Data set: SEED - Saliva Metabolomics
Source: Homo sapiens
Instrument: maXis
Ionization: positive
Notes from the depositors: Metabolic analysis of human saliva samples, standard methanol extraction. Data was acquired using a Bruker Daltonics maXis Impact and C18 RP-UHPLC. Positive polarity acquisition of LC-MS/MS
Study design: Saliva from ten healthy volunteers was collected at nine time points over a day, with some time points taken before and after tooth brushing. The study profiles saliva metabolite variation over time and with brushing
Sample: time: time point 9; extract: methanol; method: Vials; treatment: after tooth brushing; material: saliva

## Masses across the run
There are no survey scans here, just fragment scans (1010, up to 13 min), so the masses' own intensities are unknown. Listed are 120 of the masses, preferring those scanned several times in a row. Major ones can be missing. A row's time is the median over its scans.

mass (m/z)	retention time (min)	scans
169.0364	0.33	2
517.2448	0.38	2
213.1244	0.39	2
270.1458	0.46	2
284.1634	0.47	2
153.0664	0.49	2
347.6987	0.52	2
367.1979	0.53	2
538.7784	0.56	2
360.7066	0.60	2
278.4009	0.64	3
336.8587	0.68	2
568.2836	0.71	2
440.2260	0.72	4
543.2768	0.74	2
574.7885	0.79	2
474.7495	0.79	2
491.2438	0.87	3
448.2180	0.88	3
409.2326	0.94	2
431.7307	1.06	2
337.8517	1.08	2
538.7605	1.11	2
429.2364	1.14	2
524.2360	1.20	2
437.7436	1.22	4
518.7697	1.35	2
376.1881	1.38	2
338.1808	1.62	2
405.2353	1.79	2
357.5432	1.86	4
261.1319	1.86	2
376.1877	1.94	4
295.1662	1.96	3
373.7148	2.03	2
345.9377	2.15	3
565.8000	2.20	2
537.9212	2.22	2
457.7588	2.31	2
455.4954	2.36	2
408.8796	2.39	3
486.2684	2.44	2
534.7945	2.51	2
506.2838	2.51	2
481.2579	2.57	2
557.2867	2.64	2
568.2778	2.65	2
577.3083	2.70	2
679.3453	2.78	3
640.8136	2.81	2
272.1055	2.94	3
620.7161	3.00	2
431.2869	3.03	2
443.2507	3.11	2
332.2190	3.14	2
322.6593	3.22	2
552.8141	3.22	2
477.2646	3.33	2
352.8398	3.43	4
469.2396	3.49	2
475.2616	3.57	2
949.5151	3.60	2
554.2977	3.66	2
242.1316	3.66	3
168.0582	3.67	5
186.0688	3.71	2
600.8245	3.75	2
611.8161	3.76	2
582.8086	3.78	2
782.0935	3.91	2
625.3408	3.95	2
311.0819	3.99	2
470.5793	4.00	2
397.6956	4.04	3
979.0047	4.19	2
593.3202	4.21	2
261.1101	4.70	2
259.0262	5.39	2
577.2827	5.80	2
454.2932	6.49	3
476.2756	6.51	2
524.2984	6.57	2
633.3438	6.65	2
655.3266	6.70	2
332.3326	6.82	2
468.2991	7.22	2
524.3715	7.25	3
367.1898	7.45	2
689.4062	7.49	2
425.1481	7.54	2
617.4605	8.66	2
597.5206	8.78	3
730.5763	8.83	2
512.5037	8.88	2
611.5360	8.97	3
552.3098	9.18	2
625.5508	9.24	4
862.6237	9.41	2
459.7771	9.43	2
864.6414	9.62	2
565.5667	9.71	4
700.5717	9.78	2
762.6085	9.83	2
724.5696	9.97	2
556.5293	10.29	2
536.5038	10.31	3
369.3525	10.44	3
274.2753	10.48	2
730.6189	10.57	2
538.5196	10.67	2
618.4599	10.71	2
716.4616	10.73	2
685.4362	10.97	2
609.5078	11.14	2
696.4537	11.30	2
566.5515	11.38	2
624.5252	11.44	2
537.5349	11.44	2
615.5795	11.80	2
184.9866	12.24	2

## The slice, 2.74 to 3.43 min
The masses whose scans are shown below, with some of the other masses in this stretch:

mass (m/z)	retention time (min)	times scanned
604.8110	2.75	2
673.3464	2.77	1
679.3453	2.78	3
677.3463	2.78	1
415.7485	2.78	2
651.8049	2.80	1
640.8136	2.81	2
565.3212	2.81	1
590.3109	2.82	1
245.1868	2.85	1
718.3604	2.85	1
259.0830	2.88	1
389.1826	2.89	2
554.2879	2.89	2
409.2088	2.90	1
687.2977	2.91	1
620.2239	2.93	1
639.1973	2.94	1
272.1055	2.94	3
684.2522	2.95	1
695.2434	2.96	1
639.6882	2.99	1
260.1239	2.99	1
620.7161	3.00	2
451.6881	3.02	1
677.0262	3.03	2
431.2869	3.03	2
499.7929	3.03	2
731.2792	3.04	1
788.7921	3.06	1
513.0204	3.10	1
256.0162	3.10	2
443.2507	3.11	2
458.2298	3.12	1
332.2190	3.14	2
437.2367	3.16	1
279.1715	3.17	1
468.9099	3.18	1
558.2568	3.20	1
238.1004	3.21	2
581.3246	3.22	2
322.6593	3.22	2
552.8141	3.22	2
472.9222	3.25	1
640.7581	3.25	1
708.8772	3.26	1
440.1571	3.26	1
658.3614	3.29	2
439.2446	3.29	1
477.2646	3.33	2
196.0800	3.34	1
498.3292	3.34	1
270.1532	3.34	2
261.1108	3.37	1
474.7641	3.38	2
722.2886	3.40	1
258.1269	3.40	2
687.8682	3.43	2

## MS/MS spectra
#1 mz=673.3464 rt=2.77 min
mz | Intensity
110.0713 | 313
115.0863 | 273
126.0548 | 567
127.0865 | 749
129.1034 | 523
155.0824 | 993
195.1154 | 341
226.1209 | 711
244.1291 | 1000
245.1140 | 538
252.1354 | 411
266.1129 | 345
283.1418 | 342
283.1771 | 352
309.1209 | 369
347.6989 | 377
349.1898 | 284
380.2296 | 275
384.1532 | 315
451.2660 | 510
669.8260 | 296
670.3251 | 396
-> Small ions: 115.0863 C5H11N2O+.

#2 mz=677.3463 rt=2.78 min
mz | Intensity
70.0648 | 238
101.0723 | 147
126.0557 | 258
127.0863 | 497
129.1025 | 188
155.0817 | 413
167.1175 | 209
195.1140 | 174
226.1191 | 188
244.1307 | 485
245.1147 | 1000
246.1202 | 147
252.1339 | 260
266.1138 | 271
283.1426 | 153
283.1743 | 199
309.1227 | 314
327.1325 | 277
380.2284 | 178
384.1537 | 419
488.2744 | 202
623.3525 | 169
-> Small ions: 101.0723 C4H9N2O+, 70.0648 C4H8N+. Commonly read as 70.0648 (proline immonium), though other structures fit.

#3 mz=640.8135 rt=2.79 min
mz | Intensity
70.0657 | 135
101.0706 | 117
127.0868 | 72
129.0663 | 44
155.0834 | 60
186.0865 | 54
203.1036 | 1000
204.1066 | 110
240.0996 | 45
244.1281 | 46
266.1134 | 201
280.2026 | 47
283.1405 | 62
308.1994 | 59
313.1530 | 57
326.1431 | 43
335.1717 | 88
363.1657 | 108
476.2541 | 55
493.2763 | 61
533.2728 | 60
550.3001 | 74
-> Small ions: 101.0706 C4H9N2O+, 70.0657 C4H8N+.

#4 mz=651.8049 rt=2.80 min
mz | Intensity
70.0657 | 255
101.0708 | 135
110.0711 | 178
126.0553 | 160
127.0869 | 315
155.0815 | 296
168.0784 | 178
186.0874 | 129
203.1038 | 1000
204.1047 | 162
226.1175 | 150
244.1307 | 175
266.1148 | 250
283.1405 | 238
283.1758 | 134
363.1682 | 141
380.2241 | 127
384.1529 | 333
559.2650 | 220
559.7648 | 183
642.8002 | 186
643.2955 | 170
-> Small ions: 101.0708 C4H9N2O+, 70.0657 C4H8N+. Commonly read as 70.0657 (proline immonium), though other structures fit.

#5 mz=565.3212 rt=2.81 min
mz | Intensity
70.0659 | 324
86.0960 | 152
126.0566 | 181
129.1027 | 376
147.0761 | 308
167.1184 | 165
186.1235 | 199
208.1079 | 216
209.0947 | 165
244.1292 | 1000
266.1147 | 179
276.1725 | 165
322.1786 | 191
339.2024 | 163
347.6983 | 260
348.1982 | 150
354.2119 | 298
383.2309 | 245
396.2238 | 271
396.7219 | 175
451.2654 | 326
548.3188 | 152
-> Small ions: 147.0761 C5H11N2O3+, 126.0566 C6H8NO2+, 86.0960 C5H12N+, 70.0659 C4H8N+. Commonly read as 86.0960 (leucine or isoleucine immonium), 70.0659 (proline immonium), though other structures fit.

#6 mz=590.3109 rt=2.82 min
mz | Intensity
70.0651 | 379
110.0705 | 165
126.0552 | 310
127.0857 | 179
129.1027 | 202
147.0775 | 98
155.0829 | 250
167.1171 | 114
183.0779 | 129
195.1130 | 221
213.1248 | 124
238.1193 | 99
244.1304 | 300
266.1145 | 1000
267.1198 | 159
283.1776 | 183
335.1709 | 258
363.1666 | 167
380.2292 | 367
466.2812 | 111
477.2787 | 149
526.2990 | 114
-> Precursor loses CH2O2 + H2O to 526.2990. Small ions: 70.0651 C4H8N+. Commonly read as 70.0651 (proline immonium), though other structures fit.

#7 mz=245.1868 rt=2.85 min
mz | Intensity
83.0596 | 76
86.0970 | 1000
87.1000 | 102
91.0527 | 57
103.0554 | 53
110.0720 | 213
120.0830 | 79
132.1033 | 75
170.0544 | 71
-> [M+H]+ of C12H24N2O3; probably H-Ile-Leu-OH, CCC(C)C(N)C(=O)NC(CC(C)C)C(=O)O or a near isomer. (p = 0.77). Class: Carboxylic acids and derivatives.
Peaks:
- 83.0596: C4H7N2+ loss of C8H18O3
- 86.0970: C5H12N+ loss of C7H13NO3
- 103.0554: C8H7+
- 132.1033: C6H14NO2+ loss of C6H11NO

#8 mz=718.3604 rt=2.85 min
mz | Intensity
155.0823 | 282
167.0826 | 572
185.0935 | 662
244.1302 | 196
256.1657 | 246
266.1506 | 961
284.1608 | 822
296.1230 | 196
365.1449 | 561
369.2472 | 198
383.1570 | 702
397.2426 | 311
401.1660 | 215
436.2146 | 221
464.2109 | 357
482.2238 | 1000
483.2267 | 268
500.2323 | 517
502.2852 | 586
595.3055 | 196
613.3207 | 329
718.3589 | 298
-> Ion C30H52N7O13+, likely [M+H]+ of C30H51N7O13; structure open. (p = 0.73).
Peaks:
- 155.0823: C7H11N2O2+
- 167.0826: C8H11N2O2+
- 185.0935: C8H13N2O3+
- 256.1657: C12H22N3O3+
- 266.1506: C13H20N3O3+
- 613.3207: C27H45N6O10+ loss of C3H7NO3
- 718.3589: precursor

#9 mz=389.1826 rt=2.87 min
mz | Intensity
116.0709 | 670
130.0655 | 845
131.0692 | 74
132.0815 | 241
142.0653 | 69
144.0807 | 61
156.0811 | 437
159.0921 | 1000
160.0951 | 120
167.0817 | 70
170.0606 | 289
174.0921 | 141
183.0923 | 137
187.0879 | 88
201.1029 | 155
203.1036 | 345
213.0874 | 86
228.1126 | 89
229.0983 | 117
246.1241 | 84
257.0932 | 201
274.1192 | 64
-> [M+H]+ of C19H24N4O5; probably NC(Cc1c[nH]c2ccccc12)C(=O)NC(CO)C(=O)N1CCCC1C(=O)O or a near isomer. (p = 0.78). Class: Carboxylic acids and derivatives.
Peaks:
- 116.0709: C5H10NO2+
- 130.0655: C9H8N+
- 132.0815: C9H10N+
- 142.0653: C10H8N+
- 144.0807: C10H10N+
- 156.0811: C11H10N+
- 159.0921: C10H11N2+
- 167.0817: C8H11N2O2+
- 170.0606: C11H8NO+
- 174.0921: C11H12NO+
- 183.0923: C12H11N2+
- 187.0879: C11H11N2O+
- 201.1029: C12H13N2O+ loss of C7H12N2O4
- 203.1036: C8H15N2O4+ loss of C11H10N2O
- 213.0874: C9H13N2O4+ loss of C10H12N2O
- 228.1126: C13H14N3O+ loss of C6H11NO4
- 229.0983: C13H13N2O2+ loss of C6H12N2O3
- 246.1241: C13H16N3O2+ loss of C6H9NO3
- 257.0932: C14H13N2O3+ loss of C5H12N2O2
- 274.1192: C14H16N3O3+ loss of C5H9NO2

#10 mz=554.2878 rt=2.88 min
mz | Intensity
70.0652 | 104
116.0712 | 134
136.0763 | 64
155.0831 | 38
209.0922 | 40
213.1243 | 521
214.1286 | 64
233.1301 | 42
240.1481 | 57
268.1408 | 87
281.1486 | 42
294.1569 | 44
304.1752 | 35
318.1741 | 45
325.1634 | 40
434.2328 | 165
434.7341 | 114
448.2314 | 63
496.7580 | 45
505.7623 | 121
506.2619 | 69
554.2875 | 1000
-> Small ions: 116.0712 C5H10NO2+, 70.0652 C4H8N+. Commonly read as 70.0652 (proline immonium), though other structures fit.

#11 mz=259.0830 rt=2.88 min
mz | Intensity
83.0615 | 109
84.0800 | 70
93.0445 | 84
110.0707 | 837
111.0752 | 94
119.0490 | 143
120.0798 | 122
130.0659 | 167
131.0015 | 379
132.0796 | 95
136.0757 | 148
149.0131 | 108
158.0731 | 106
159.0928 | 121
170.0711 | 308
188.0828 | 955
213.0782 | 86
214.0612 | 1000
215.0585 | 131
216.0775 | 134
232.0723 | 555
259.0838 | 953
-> Tentative composition C12H11N4O3+. (p = 0.89).
Chance of each structure for C12H12N4O4 [M+H-H2O]+:
- O=C(NC(Cc1cnc[nH]1)C(=O)O)c1ccc[nH]c1=O 0.10
- something else 0.90
Peaks:
- 83.0615: C4H7N2+ loss of C8H4N2O3
- 93.0445: C5H5N2+ loss of C7H6N2O3
- 119.0490: C8H7O+ loss of C4H4N4O2
- 130.0659: C9H8N+ loss of C3H3N3O3
- 159.0928: C10H11N2+ loss of C2N2O3
- 170.0711: C10H8N3+ loss of C2H3NO3
- 188.0828: C10H10N3O+ loss of C2HNO2
- 213.0782: C11H9N4O+ loss of CH2O2
- 214.0612: C11H8N3O2+ loss of CH3NO
- 216.0775: C11H10N3O2+ loss of HNCO
- 232.0723: C11H10N3O3+ loss of HCN
- 259.0838: precursor

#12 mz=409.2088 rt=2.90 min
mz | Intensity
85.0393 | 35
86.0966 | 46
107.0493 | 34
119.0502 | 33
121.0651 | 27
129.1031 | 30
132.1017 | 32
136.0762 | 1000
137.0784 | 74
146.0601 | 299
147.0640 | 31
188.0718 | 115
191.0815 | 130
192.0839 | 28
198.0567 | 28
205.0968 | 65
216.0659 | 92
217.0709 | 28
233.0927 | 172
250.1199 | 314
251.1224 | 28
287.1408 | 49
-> Ion C19H29N4O6+, likely [M+H]+ of C19H28N4O6; structure open. (p = 0.96). Class: Polypeptides.
Chance of each structure for C19H28N4O6 [M+H]+:
- Asn-Tyr-Leu, CC(C)CC(NC(=O)C(Cc1ccc(O)cc1)NC(=O)C(N)CC(N)=O)C(=O)O 0.07
- Asn-Tyr-Ile, CCC(C)C(NC(=O)C(Cc1ccc(O)cc1)NC(=O)C(N)CC(N)=O)C(=O)O 0.04
- something else 0.89
Peaks:
- 86.0966: C5H12N+
- 136.0762: C8H10NO+
- 146.0601: C9H8NO+
- 188.0718: C11H10NO2+
- 191.0815: C10H11N2O2+
- 205.0968: C11H13N2O2+
- 216.0659: C12H10NO3+ loss of C7H19N3O3
- 233.0927: C12H13N2O3+ loss of C7H16N2O3
- 250.1199: C12H16N3O3+ loss of C7H13NO3
- 287.1408: C16H19N2O3+ loss of C3H10N2O3

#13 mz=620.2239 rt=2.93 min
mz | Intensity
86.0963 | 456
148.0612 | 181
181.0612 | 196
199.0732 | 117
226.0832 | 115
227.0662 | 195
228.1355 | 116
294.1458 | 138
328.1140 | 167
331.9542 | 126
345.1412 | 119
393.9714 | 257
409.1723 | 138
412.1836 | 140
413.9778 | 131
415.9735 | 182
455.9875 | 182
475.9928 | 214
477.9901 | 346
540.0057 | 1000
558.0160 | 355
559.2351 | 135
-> Small ions: 86.0963 C5H12N+. Commonly read as 86.0963 (leucine or isoleucine immonium), though other structures fit.

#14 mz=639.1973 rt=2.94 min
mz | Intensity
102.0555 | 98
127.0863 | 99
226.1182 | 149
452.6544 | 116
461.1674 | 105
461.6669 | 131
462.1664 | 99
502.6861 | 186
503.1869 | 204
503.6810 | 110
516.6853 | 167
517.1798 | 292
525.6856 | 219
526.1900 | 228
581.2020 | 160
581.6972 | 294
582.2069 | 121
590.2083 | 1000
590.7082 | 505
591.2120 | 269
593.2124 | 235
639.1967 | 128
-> Small ions: 102.0555 C4H8NO2+.

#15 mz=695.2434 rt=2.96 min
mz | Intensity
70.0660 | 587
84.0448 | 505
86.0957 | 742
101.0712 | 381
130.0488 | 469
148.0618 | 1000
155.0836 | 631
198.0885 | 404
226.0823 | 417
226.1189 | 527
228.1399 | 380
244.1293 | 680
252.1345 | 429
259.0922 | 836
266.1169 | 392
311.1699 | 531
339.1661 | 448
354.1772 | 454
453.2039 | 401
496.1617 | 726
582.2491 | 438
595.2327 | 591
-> Small ions: 101.0712 C4H9N2O+, 86.0957 C5H12N+, 84.0448 C4H6NO+, 70.0660 C4H8N+. Commonly read as 86.0957 (leucine or isoleucine immonium), 84.0448 (glutamate or glutamine fragment), 70.0660 (proline immonium), though other structures fit.

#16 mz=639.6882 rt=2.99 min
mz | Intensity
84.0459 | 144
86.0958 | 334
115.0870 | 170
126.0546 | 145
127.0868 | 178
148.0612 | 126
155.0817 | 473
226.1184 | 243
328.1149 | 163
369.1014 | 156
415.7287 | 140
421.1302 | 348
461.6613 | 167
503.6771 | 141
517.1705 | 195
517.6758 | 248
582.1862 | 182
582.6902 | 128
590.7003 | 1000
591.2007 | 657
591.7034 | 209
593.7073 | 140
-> Small ions: 115.0870 C5H11N2O+, 86.0958 C5H12N+, 84.0459 C4H6NO+. Commonly read as 86.0958 (leucine or isoleucine immonium), though other structures fit.

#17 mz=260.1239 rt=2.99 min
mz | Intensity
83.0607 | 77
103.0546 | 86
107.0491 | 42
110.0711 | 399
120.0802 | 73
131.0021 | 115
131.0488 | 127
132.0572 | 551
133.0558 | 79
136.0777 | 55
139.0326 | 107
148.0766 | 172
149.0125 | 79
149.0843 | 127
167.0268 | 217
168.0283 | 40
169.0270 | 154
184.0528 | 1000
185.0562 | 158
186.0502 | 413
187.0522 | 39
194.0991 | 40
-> Small ions: 103.0546 C8H7+, 83.0607 C4H7N2+.

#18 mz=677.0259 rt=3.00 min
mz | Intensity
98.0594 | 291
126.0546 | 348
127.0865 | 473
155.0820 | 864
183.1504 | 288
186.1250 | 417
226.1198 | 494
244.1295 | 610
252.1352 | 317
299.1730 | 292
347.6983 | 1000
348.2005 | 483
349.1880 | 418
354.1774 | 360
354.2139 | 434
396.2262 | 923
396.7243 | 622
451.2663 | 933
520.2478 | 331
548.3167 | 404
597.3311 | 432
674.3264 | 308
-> No annotation.

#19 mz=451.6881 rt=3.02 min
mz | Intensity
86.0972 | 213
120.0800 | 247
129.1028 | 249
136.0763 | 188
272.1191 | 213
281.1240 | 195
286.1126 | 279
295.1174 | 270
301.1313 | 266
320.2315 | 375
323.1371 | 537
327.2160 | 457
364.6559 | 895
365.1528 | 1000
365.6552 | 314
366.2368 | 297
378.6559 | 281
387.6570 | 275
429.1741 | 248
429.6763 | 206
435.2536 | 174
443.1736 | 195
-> Small ions: 86.0972 C5H12N+. Commonly read as 86.0972 (leucine or isoleucine immonium), though other structures fit.

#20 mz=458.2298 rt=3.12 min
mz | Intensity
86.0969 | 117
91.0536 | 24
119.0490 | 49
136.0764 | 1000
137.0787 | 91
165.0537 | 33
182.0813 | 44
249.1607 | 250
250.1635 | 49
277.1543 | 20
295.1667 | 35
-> Ion C24H32N3O6+, likely [M+H]+ of C24H31N3O6; structure open. (p = 0.90). Class: Polypeptides. A better scan would help confirm this.
Peaks:
- 86.0969: C5H12N+
- 119.0490: C8H7O+
- 136.0764: C8H10NO+
- 182.0813: C9H12NO3+
- 249.1607: C14H21N2O2+

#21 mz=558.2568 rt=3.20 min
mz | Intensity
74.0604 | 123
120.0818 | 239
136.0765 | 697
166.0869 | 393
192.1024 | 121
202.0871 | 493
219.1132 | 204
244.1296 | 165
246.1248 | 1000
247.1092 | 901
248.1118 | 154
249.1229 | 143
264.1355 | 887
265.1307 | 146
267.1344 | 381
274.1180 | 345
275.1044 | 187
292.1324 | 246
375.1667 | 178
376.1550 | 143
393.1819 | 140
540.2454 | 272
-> Ion C27H36N5O8+, likely [M+H]+ of C27H35N5O8; structure open. (p = 0.97). Class: Polypeptides.
Chance of each structure for C27H35N5O8 [M+H]+:
- CC(O)C(NC(=O)C(Cc1ccc(O)cc1)NC(=O)C(N)CCC(N)=O)C(=O)NC(Cc1ccccc1)C(=O)O (in silico) 0.21
- something else 0.79
Peaks:
- 74.0604: C3H8NO+
- 120.0818: C8H10N+
- 136.0765: C8H10NO+
- 166.0869: C9H12NO2+
- 192.1024: C11H14NO2+
- 202.0871: C12H12NO2+
- 219.1132: C12H15N2O2+
- 244.1296: C10H18N3O4+
- 246.1248: C13H16N3O2+
- 247.1092: C13H15N2O3+
- 264.1355: C13H18N3O3+
- 267.1344: C13H19N2O4+
- 275.1044: C14H15N2O4+
- 375.1667: C18H23N4O5+ loss of C9H13NO3
- 540.2454: C27H34N5O7+ loss of H2O

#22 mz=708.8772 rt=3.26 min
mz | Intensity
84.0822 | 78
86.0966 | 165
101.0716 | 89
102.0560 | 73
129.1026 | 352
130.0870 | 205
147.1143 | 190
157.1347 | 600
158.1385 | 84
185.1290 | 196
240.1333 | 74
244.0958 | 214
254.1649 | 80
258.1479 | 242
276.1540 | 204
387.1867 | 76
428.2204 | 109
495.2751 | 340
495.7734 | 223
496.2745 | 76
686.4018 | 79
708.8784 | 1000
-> Small ions: 102.0560 C4H8NO2+, 101.0716 C4H9N2O+, 86.0966 C5H12N+, 84.0822 C5H10N+. Commonly read as 86.0966 (leucine or isoleucine immonium), though other structures fit.

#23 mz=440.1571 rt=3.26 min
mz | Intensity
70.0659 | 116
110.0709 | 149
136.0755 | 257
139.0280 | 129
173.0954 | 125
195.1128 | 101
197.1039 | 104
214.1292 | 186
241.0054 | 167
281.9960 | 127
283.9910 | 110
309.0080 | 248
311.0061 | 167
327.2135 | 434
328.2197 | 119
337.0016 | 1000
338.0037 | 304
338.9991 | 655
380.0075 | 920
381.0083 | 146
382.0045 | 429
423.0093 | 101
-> Small ions: 70.0659 C4H8N+.

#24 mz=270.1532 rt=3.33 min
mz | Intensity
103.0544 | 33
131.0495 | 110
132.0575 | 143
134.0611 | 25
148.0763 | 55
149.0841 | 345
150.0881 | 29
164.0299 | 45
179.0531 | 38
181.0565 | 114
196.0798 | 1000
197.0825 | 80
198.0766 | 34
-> Ion C14H24NO2S+, likely [M+H]+ of C14H23NO2S; structure open. (p = 0.99).
Peaks:
- 131.0495: C9H7O+
- 148.0763: C9H10NO+
- 196.0798: C10H14NOS+ loss of C4H10O

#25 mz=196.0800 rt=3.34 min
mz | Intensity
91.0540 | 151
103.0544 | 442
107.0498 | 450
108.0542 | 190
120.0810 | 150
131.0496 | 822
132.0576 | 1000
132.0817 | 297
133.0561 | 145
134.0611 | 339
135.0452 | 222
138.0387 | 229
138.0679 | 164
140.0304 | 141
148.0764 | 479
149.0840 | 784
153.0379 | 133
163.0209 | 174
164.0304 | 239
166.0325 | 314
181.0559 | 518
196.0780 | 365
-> Precursor loses CH4S to 148.0764. Tentative formulas, best first: C10H14NOS+ 0.85. Top candidate: [M+H]+ of C10H13NOS. Assuming C10H14NOS+: fragment formulas: 166.0325 C8H8NOS+, 153.0379 C8H9OS+, 148.0764 C9H10NO+, 138.0387 C7H8NS+, 134.0611 C8H8NO+, 132.0817 C9H10N+, 131.0496 C9H7O+, 120.0810 C8H10N+, 107.0498 C7H7O+, 103.0544 C8H7+, 91.0540 C7H7+.

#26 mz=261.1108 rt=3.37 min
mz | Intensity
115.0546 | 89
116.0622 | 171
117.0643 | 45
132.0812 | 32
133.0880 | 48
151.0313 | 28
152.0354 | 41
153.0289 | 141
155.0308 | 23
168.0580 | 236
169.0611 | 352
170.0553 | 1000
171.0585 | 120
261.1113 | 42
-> Small ions: 115.0546 C9H7+.

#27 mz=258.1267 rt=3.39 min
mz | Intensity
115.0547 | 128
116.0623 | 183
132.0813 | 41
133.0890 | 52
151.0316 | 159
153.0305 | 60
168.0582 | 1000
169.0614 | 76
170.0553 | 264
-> Ion C13H21ClNO2+, likely [M+H]+ of C13H20ClNO2; structure open. (p = 0.95). Class: Benzene and substituted derivatives.
Chance of each structure for C13H20ClNO2 [M+H]+:
- CC(NC(C)(C)CO)C(O)c1cccc(Cl)c1 0.39
- something else 0.61
Peaks:
- 115.0547: C9H7+
- 132.0813: C9H10N+
- 168.0582: C9H11ClN+ loss of C4H10O2

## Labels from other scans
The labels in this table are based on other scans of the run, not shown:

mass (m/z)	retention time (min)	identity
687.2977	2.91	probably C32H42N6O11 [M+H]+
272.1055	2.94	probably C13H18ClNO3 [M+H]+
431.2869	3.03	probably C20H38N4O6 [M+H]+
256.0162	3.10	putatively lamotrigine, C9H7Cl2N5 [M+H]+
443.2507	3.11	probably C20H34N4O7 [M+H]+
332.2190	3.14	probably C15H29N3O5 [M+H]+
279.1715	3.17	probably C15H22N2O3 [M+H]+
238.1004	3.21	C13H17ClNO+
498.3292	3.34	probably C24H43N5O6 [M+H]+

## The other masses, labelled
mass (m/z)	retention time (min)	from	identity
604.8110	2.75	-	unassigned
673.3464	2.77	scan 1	unassigned
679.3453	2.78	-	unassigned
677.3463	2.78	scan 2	unassigned
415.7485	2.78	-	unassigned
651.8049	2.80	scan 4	unassigned
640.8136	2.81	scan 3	unassigned
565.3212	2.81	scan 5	unassigned
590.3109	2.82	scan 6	unassigned
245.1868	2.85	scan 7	likely H-Ile-Leu-OH or an isomer, C12H24N2O3 [M+H]+
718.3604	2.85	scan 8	probably C30H51N7O13 [M+H]+
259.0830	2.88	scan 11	tentatively C12H11N4O3+
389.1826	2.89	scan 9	likely NC(Cc1c[nH]c2ccccc12)C(=O)NC(CO)C(=O)N1CCCC1C(=O)O or an isomer, C19H24N4O5 [M+H]+
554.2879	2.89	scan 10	unassigned
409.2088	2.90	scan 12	probably C19H28N4O6 [M+H]+
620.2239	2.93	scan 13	unassigned
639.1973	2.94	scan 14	unassigned
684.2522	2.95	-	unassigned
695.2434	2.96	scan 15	unassigned
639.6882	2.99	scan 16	unassigned
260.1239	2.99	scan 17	unassigned
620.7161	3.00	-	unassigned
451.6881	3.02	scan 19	unassigned
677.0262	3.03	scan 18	unassigned
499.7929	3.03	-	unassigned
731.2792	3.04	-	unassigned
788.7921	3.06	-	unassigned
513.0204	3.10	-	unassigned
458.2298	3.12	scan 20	probably C24H31N3O6 [M+H]+
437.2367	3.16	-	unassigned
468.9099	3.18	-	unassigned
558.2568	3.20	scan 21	probably C27H35N5O8 [M+H]+
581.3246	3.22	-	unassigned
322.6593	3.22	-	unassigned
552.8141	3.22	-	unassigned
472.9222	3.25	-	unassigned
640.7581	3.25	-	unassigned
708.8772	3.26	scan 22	unassigned
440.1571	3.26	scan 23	unassigned
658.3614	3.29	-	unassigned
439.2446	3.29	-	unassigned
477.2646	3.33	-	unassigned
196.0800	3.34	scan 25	unassigned
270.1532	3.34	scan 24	probably C14H23NO2S [M+H]+
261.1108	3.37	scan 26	unassigned
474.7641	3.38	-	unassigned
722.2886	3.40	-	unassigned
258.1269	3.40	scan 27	probably C13H20ClNO2 [M+H]+
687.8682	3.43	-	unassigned